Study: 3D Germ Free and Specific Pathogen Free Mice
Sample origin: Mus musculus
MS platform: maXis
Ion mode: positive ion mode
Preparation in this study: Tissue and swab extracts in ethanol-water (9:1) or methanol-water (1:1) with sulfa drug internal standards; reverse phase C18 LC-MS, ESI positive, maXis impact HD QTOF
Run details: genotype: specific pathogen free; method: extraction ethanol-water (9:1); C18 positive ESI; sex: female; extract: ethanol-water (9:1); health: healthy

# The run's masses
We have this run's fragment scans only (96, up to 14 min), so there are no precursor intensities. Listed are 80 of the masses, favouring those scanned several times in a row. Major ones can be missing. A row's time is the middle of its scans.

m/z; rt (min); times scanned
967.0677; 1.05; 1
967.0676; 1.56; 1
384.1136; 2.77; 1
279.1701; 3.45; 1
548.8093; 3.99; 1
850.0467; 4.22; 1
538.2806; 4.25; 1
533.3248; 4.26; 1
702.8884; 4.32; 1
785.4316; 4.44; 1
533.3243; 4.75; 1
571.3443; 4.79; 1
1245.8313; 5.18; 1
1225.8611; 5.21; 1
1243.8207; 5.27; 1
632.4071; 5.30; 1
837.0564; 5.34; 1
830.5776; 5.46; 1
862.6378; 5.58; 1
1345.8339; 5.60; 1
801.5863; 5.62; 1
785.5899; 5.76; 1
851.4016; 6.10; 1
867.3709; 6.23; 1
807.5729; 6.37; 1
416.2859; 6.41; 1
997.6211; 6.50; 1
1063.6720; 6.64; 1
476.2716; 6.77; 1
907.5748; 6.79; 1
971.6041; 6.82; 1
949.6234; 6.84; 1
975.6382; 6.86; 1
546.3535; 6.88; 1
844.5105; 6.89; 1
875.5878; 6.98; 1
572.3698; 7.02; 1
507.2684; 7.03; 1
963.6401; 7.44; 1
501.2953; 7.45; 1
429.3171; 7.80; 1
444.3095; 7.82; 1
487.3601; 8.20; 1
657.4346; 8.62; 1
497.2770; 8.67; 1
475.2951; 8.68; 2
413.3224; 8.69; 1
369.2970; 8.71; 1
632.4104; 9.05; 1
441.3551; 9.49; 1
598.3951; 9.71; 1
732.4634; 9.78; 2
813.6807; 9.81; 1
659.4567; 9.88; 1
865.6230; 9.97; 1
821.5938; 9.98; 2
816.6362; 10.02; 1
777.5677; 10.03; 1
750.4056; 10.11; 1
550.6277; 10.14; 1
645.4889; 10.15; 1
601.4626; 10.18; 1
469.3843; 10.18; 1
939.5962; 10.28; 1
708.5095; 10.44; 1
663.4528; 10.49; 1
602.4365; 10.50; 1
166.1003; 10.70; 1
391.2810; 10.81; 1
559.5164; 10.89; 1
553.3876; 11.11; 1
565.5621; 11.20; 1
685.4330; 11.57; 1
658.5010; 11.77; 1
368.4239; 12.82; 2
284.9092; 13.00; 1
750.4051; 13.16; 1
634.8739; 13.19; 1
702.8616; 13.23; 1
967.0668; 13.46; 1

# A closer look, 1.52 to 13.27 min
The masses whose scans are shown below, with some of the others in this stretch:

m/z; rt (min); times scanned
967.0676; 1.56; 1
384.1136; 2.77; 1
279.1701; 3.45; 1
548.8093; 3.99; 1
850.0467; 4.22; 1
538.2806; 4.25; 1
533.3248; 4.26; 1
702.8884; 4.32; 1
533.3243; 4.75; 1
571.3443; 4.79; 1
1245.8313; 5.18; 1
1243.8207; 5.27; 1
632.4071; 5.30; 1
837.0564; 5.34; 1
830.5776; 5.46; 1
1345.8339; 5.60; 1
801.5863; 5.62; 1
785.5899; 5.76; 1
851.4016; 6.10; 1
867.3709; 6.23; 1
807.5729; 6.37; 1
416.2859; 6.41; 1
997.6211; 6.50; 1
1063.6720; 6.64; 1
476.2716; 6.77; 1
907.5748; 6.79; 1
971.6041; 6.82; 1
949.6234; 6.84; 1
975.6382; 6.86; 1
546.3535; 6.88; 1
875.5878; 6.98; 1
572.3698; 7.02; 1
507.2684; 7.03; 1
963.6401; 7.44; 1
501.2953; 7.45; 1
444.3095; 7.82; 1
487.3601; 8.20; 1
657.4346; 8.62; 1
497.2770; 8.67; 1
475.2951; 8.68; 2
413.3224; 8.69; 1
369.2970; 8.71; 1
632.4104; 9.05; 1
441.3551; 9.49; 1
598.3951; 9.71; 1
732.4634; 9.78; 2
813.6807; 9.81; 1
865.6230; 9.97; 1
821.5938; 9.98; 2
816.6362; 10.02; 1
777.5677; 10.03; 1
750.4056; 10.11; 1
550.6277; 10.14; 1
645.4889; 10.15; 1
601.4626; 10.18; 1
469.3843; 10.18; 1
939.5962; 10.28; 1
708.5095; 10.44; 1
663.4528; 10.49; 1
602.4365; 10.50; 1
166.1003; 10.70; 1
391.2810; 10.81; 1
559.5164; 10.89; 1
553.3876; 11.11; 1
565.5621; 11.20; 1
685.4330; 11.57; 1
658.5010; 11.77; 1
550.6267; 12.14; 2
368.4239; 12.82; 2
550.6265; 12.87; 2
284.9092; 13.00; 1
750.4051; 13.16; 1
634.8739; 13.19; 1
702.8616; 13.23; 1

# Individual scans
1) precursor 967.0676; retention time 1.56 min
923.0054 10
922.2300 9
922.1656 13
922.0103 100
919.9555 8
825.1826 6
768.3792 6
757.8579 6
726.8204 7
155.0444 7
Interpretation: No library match. No confident formula. Mass differences fit C2H7N to 922.0103. Fragments with one fitting formula: 155.0444 C6H7N2O3+.

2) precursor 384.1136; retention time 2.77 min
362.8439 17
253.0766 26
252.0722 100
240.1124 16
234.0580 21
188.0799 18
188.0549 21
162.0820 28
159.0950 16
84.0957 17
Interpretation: [M+H]+ of C14H17N5O8; best candidate, uncertain: S-N6-succinyladenosine, O=C(O)CC(Nc1ncnc2c1ncn2C1OC(CO)C(O)C1O)C(=O)O.

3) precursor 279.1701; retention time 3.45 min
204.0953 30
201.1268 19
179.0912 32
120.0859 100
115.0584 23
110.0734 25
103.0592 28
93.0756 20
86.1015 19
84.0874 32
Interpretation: Ion formula probably C15H23N2O3+. Some main peaks are unassigned, so the spectrum may be mixed.

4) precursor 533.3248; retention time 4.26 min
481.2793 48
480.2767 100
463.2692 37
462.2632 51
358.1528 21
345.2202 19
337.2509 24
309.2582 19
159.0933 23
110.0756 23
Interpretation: C26H49N2O7S+; most likely C26H45NO7S as [M+NH4]+. No structure assigned. Confidence 0.76. Class: Steroids and steroid derivatives.
Assigned peaks:
480.2767 = C26H42NO5S+ (2 H2O + NH3 lost)
345.2202 = C17H33N2O3S+
309.2582 = C23H33+
Candidates for C26H45NO7S [M+NH4]+, with the chance of each:
CC(CCC(=O)NCCS(=O)(=O)O)C1CCC2C3(O)CCC4CC(O)CCC4(C)C3CC(O)C12C 14%
CC(CCC(=O)NCCS(=O)(=O)O)C1CCC2C3CC(O)C4CC(O)CCC4(C)C3CC(O)C12C 7%
Taurocholic acid, CC(CCC(=O)NCCS(=O)(=O)O)C1CCC2C3C(O)CC4CC(O)CCC4(C)C3CC(O)C12C 6%
taurohyocholic acid, CC(CCC(=O)NCCS(=O)(=O)O)C1CCC2C3C(O)C(O)C4CC(O)CCC4(C)C3CCC12C 4%
other 69%

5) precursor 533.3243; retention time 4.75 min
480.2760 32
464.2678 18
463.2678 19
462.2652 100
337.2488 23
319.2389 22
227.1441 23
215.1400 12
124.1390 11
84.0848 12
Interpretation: [M+NH4]+ of C26H45NO7S, probably Taurocholic acid, CC(CCC(=O)NCCS(=O)(=O)O)C1CCC2C3C(O)CC4CC(O)CCC4(C)C3CC(O)C12C. Confidence 0.78.
Assigned peaks:
480.2760 = C26H42NO5S+ (2 H2O + NH3 lost)
462.2652 = C26H40NO4S+
337.2488 = C19H33N2O3+
319.2389 = C19H31N2O2+
227.1441 = C16H19O+
215.1400 = C10H19N2O3+
Candidates for C26H45NO7S [M+NH4]+, with the chance of each:
Taurocholic acid, CC(CCC(=O)NCCS(=O)(=O)O)C1CCC2C3C(O)CC4CC(O)CCC4(C)C3CC(O)C12C 78%
CC(CCC(=O)NCCS(=O)(=O)O)C1CCC2C3(O)CCC4CC(O)CCC4(C)C3CC(O)C12C 6%
other 16%

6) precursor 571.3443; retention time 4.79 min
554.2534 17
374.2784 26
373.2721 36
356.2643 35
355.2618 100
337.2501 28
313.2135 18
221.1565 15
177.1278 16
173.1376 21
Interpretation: Ion formula probably C30H51O10+. This scan alone may not settle the call. Some main peaks are unassigned, so the spectrum may be mixed.

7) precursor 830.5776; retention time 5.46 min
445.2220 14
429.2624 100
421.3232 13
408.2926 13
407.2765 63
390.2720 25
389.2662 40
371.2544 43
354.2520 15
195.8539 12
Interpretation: Ion formula probably C48H80NO10+. Another ion of the same compound would help confirm this.

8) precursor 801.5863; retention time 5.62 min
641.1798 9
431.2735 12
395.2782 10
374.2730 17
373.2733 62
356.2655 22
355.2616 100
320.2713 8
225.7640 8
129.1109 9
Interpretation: Ion formula probably C48H81O9+. Confidence 0.57.
Assigned peaks:
431.2735 = C33H35+
395.2782 = C23H39O5+
373.2733 = C24H37O3+
355.2616 = C24H35O2+

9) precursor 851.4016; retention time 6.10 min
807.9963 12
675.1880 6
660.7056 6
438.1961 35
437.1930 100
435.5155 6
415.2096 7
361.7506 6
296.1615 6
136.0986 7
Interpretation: Ion formula probably C48H60NaO12+. This scan alone may not settle the call. Confidence 0.64.
Assigned peaks:
437.1930 = C24H30NaO6+

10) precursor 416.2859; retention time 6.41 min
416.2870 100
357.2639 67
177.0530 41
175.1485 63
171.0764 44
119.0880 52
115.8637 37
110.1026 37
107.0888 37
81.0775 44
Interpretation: Ion formula probably C18H42NO9+. This spectrum alone may not be enough to confirm it. Some main peaks are unassigned, so the spectrum may be mixed.

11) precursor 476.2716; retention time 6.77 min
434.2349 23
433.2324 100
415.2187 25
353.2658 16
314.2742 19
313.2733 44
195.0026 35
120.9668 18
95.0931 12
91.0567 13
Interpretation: Tentatively the lipid LPE 16:0 (C21H44NO7P, [M+Na]+). Confidence 0.54.
Assigned peaks:
433.2324 = C19H39NaO7P+ (C2H5N lost)
353.2658 = C19H38NaO4+
313.2733 = C19H37O3+
195.0026 = C3H9NaO6P+

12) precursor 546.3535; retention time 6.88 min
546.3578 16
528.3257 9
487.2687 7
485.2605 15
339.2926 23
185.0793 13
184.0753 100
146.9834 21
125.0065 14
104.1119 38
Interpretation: C28H53NO7P+; most likely C28H52NO7P as [M+H]+. No structure assigned. Confidence 0.80. Class: Glycerophospholipids.
Assigned peaks:
546.3578 = precursor
184.0753 = C12H10NO+
146.9834 = C4H4O4P+

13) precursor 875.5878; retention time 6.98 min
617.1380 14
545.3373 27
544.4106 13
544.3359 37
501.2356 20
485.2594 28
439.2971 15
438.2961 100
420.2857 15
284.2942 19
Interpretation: Ion formula probably C42H89N2O12P2+. Another ion of the same compound would help confirm this. Confidence 0.57.
Assigned peaks:
545.3373 = C25H55O8P2+
544.4106 = C30H59NO5P+
438.2961 = C21H45NO6P+
420.2857 = C21H43NO5P+
284.2942 = C18H38NO+

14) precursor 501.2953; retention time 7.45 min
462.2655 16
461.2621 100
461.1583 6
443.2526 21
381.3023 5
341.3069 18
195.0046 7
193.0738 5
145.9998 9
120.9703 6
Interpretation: Ion formula probably C24H47NaO7P+. Another ion of the same compound would help confirm this. Confidence 0.70.
Assigned peaks:
461.2621 = C21H43NaO7P+ (C3H4 lost)
443.2526 = C21H41NaO6P+ (C3H6O lost)
381.3023 = C23H41O4+
341.3069 = C21H41O3+

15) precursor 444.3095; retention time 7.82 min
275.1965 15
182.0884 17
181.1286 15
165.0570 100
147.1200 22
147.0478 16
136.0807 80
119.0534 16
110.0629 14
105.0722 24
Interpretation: Tentatively the lipid FA 18:2 amide of tyrosine (C27H41NO4, [M+H]+). Some main peaks are unassigned, so the spectrum may be mixed.

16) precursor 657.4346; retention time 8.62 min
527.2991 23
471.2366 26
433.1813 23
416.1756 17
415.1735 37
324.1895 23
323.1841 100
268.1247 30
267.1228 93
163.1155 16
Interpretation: [M+H]+ of C39H60O8; best candidate, uncertain: CC(C)(C)c1cc(CCC(=O)OCC(CO)(CO)COC(=O)CCc2cc(C(C)(C)C)c(O)c(C(C)(C)C)c2)cc(C(C)(C)C)c1O. Confidence 0.63. Class: Benzene and substituted derivatives.
Assigned peaks:
527.2991 = C31H43O7+
471.2366 = C27H35O7+
415.1735 = C23H27O7+
323.1841 = C18H27O5+
267.1228 = C14H19O5+
Candidates for C39H60O8 [M+H]+, with the chance of each:
CC(C)(C)c1cc(CCC(=O)OCC(CO)(CO)COC(=O)CCc2cc(C(C)(C)C)c(O)c(C(C)(C)C)c2)cc(C(C)(C)C)c1O 63%
CC(C)(C)c1cc(CCC(=O)OCC(C)(COC(=O)CCc2cc(C(C)(C)C)c(O)c(C(C)(C)C)c2)C(O)O)cc(C(C)(C)C)c1O 7%
other 30%

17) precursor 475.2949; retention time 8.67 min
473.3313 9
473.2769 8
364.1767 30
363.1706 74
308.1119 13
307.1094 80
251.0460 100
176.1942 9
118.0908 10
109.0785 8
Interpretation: [M+H]+ of C28H43O4P; best candidate, uncertain: bis(2,4-ditert-butylphenyl) hydrogen phosphate, CC(C)(C)c1ccc(OP(=O)(O)Oc2ccc(C(C)(C)C)cc2C(C)(C)C)c(C(C)(C)C)c1. Confidence 0.66.
Assigned peaks:
363.1706 = C20H28O4P+
307.1094 = C16H20O4P+
251.0460 = C12H12O4P+
Candidates for C28H43O4P [M+H]+, with the chance of each:
bis(2,4-ditert-butylphenyl) hydrogen phosphate, CC(C)(C)c1ccc(OP(=O)(O)Oc2ccc(C(C)(C)C)cc2C(C)(C)C)c(C(C)(C)C)c1 66%
other 34%

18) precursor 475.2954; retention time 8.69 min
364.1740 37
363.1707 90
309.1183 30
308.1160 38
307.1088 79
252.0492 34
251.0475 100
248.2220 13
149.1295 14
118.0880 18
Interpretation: C28H44O4P+; most likely C28H43O4P as [M+H]+. No structure assigned. Confidence 0.76. Class: Organic phosphoric acids and derivatives.
Assigned peaks:
363.1707 = C20H28O4P+
308.1160 = C16H21O4P+•
307.1088 = C16H20O4P+
251.0475 = C12H12O4P+
Candidates for C28H43O4P [M+H]+, with the chance of each:
bis(4-tert-butylphenyl) 2-ethylhexyl phosphate, CCCCC(CC)COP(=O)(Oc1ccc(C(C)(C)C)cc1)Oc1ccc(C(C)(C)C)cc1 21%
CC(C)(C)CC(C)(C)c1ccc(OP(=O)(O)Oc2ccc(C(C)(C)CC(C)(C)C)cc2)cc1 15%
other 64%

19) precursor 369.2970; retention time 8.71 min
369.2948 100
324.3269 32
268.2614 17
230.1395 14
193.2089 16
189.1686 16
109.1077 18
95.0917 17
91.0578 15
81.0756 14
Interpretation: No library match. No confident formula.

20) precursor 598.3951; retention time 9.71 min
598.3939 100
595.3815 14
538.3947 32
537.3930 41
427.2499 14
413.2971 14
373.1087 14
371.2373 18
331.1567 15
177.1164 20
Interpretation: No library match. No confident formula.

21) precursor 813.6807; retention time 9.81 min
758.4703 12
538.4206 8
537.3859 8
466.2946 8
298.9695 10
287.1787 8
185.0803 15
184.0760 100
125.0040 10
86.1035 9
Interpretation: C47H94N2O6P+; most likely C47H93N2O6P as [M+H]+. No structure assigned. Confidence 0.75. Class: Sphingolipids.
Assigned peaks:
538.4206 = C28H61NO6P+
184.0760 = C12H10NO+

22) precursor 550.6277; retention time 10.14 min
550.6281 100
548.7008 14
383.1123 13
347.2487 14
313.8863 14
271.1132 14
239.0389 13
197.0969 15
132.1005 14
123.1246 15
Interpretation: Ion formula probably C38H80N+. This scan alone may not settle the call. Some main peaks are unassigned, so the spectrum may be mixed.

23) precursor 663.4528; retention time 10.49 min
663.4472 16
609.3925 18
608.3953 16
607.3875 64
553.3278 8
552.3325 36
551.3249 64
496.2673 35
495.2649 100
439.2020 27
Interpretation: [M+H]+ of C42H63O4P, probably Tris(2,4-di-tert-butylphenyl)phosphate, CC(C)(C)c1ccc(OP(=O)(Oc2ccc(C(C)(C)C)cc2C(C)(C)C)Oc2ccc(C(C)(C)C)cc2C(C)(C)C)c(C(C)(C)C)c1. Confidence 0.80. Class: Organic phosphoric acids and derivatives.
Assigned peaks:
663.4472 = precursor
608.3953 = C38H57O4P+•
607.3875 = C38H56O4P+ (C4H8 lost)
495.2649 = C30H40O4P+
439.2020 = C26H32O4P+
Candidates for C42H63O4P [M+H]+, with the chance of each:
Tris(2,4-di-tert-butylphenyl)phosphate, CC(C)(C)c1ccc(OP(=O)(Oc2ccc(C(C)(C)C)cc2C(C)(C)C)Oc2ccc(C(C)(C)C)cc2C(C)(C)C)c(C(C)(C)C)c1 80%
other 20%

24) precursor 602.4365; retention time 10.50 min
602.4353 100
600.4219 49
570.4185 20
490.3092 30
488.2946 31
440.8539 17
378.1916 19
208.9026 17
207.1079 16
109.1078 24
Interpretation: Ion formula probably C34H61NNaO6+. This scan alone may not settle the call.

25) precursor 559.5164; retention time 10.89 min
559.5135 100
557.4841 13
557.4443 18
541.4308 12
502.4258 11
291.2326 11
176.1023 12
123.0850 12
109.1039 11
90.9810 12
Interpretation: Ion formula probably C34H68N2NaO2+. Another ion of the same compound would help confirm this.

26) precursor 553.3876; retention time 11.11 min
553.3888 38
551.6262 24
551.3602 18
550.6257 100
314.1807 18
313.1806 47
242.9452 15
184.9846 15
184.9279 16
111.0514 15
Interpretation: Ion formula probably C33H54NaO5+. This scan alone may not settle the call. Some main peaks are unassigned, so the spectrum may be mixed.

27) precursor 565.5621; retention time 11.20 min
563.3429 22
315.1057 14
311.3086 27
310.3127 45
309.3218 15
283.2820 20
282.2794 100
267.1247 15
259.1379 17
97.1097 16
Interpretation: Ion formula probably C36H73N2O2+. This scan alone may not settle the call.

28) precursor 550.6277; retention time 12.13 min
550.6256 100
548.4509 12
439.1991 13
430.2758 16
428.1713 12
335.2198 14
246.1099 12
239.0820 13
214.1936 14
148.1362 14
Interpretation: Ion formula probably C38H80N+. Some main peaks are unassigned, so the spectrum may be mixed.

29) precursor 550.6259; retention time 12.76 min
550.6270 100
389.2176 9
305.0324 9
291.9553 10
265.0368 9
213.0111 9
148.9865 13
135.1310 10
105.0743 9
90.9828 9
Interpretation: Ion formula probably C38H80N+. This scan alone may not settle the call.

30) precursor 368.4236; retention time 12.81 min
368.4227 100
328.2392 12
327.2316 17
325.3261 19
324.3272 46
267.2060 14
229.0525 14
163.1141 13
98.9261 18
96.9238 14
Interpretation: Ion formula probably C25H54N+. This scan alone may not settle the call. Some main peaks are unassigned, so the spectrum may be mixed.

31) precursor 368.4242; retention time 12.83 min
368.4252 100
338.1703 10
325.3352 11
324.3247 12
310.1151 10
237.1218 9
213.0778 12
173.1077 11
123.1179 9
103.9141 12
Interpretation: Ion formula probably C25H54N+. This scan alone may not settle the call.

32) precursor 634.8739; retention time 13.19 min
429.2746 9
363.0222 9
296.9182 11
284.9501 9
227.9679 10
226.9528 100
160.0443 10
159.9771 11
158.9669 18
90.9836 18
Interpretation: Reads as salt cluster ion. This scan alone may not settle the call. Confidence 0.78.

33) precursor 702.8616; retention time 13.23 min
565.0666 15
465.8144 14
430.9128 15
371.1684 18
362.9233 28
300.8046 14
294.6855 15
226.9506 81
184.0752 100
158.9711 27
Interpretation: Reads as salt cluster ion. This scan alone may not settle the call. Confidence 0.89.

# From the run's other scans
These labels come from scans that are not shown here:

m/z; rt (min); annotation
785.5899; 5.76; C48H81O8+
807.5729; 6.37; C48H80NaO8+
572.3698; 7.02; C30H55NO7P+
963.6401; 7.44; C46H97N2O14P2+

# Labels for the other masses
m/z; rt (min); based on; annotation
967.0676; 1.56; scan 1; no label
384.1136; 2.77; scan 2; tentatively S-N6-succinyladenosine, C14H17N5O8 [M+H]+
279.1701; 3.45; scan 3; tentatively C15H23N2O3+ (the spectrum may be mixed)
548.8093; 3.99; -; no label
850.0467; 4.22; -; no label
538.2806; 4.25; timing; probably [M+Na]+ of the molecule that gives 533.3248 (C26H45NO7S)
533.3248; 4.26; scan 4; probably C26H45NO7S [M+NH4]+
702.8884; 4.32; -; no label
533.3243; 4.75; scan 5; likely Taurocholic acid, C26H45NO7S [M+NH4]+
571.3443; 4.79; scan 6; tentatively C30H51O10+ (the spectrum may be mixed)
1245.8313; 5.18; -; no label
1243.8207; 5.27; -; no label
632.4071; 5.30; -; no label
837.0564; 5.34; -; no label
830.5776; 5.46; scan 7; tentatively C48H80NO10+
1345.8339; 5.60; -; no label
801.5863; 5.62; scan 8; tentatively C48H81O9+
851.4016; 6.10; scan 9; tentatively C48H60NaO12+
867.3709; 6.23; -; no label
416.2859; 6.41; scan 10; tentatively C18H42NO9+ (the spectrum may be mixed)
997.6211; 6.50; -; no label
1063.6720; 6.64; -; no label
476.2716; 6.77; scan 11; tentatively LPE 16:0, C21H44NO7P [M+Na]+
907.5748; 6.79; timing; probably [2M+H]+ of the molecule that gives 476.2716 (tentatively LPE 16:0)
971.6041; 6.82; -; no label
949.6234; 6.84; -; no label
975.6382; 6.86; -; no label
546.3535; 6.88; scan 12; probably C28H52NO7P [M+H]+
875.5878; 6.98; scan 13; tentatively C42H89N2O12P2+
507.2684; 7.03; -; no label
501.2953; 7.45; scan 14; tentatively C24H47NaO7P+
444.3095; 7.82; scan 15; tentatively FA 18:2 amide of tyrosine, C27H41NO4 [M+H]+ (the spectrum may be mixed)
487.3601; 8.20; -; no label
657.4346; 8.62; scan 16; tentatively CC(C)(C)c1cc(CCC(=O)OCC(CO)(CO)COC(=O)CCc2cc(C(C)(C)C)c(O)c(C(C)(C)C)c2)cc(C(C)(C)C)c1O, C39H60O8 [M+H]+, usually a lab contaminant
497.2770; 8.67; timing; probably [M+Na]+ of the molecule that gives 475.2951 (C28H43O4P), usually a lab contaminant
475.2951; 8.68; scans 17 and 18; tentatively bis(2,4-ditert-butylphenyl) hydrogen phosphate, C28H43O4P [M+H]+, usually a lab contaminant
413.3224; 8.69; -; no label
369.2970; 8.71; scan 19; no label
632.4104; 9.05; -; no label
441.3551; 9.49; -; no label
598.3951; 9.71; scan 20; no label
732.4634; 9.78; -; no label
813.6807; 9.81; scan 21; probably C47H93N2O6P [M+H]+
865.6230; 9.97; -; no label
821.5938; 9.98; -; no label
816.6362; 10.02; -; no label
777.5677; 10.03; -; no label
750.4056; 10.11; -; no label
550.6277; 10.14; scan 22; tentatively C38H80N+ (the spectrum may be mixed)
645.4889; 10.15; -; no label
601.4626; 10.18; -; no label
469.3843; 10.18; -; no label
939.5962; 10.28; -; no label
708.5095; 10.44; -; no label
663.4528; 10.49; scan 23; likely Tris(2,4-di-tert-butylphenyl)phosphate, C42H63O4P [M+H]+, usually a lab contaminant
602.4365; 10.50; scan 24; tentatively C34H61NNaO6+
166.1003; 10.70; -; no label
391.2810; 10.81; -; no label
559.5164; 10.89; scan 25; tentatively C34H68N2NaO2+
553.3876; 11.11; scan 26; tentatively C33H54NaO5+ (the spectrum may be mixed)
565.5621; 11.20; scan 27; tentatively C36H73N2O2+
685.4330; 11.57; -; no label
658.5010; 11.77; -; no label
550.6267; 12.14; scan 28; tentatively C38H80N+ (the spectrum may be mixed)
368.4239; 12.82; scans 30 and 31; tentatively C25H54N+ (the spectrum may be mixed)
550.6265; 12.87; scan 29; tentatively C38H80N+
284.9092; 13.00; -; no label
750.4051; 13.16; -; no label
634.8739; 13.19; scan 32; probably a salt cluster ion
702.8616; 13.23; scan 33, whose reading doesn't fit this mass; no label

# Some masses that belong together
- At 4.26 min, 2 masses probably come from one molecule, C26H45NO7S: 533.3248 [M+NH4]+ and 538.2806 [M+Na]+.
- At 6.77 min, 2 masses probably come from one molecule, tentatively LPE 16:0 (C21H44NO7P): 476.2716 [M+Na]+ and 907.5748 [2M+H]+.
- At 8.68 min, 2 masses probably come from one molecule, tentatively bis(2,4-ditert-butylphenyl) hydrogen phosphate (C28H43O4P), usually a lab contaminant: 475.2951 [M+H]+ and 497.2770 [M+Na]+.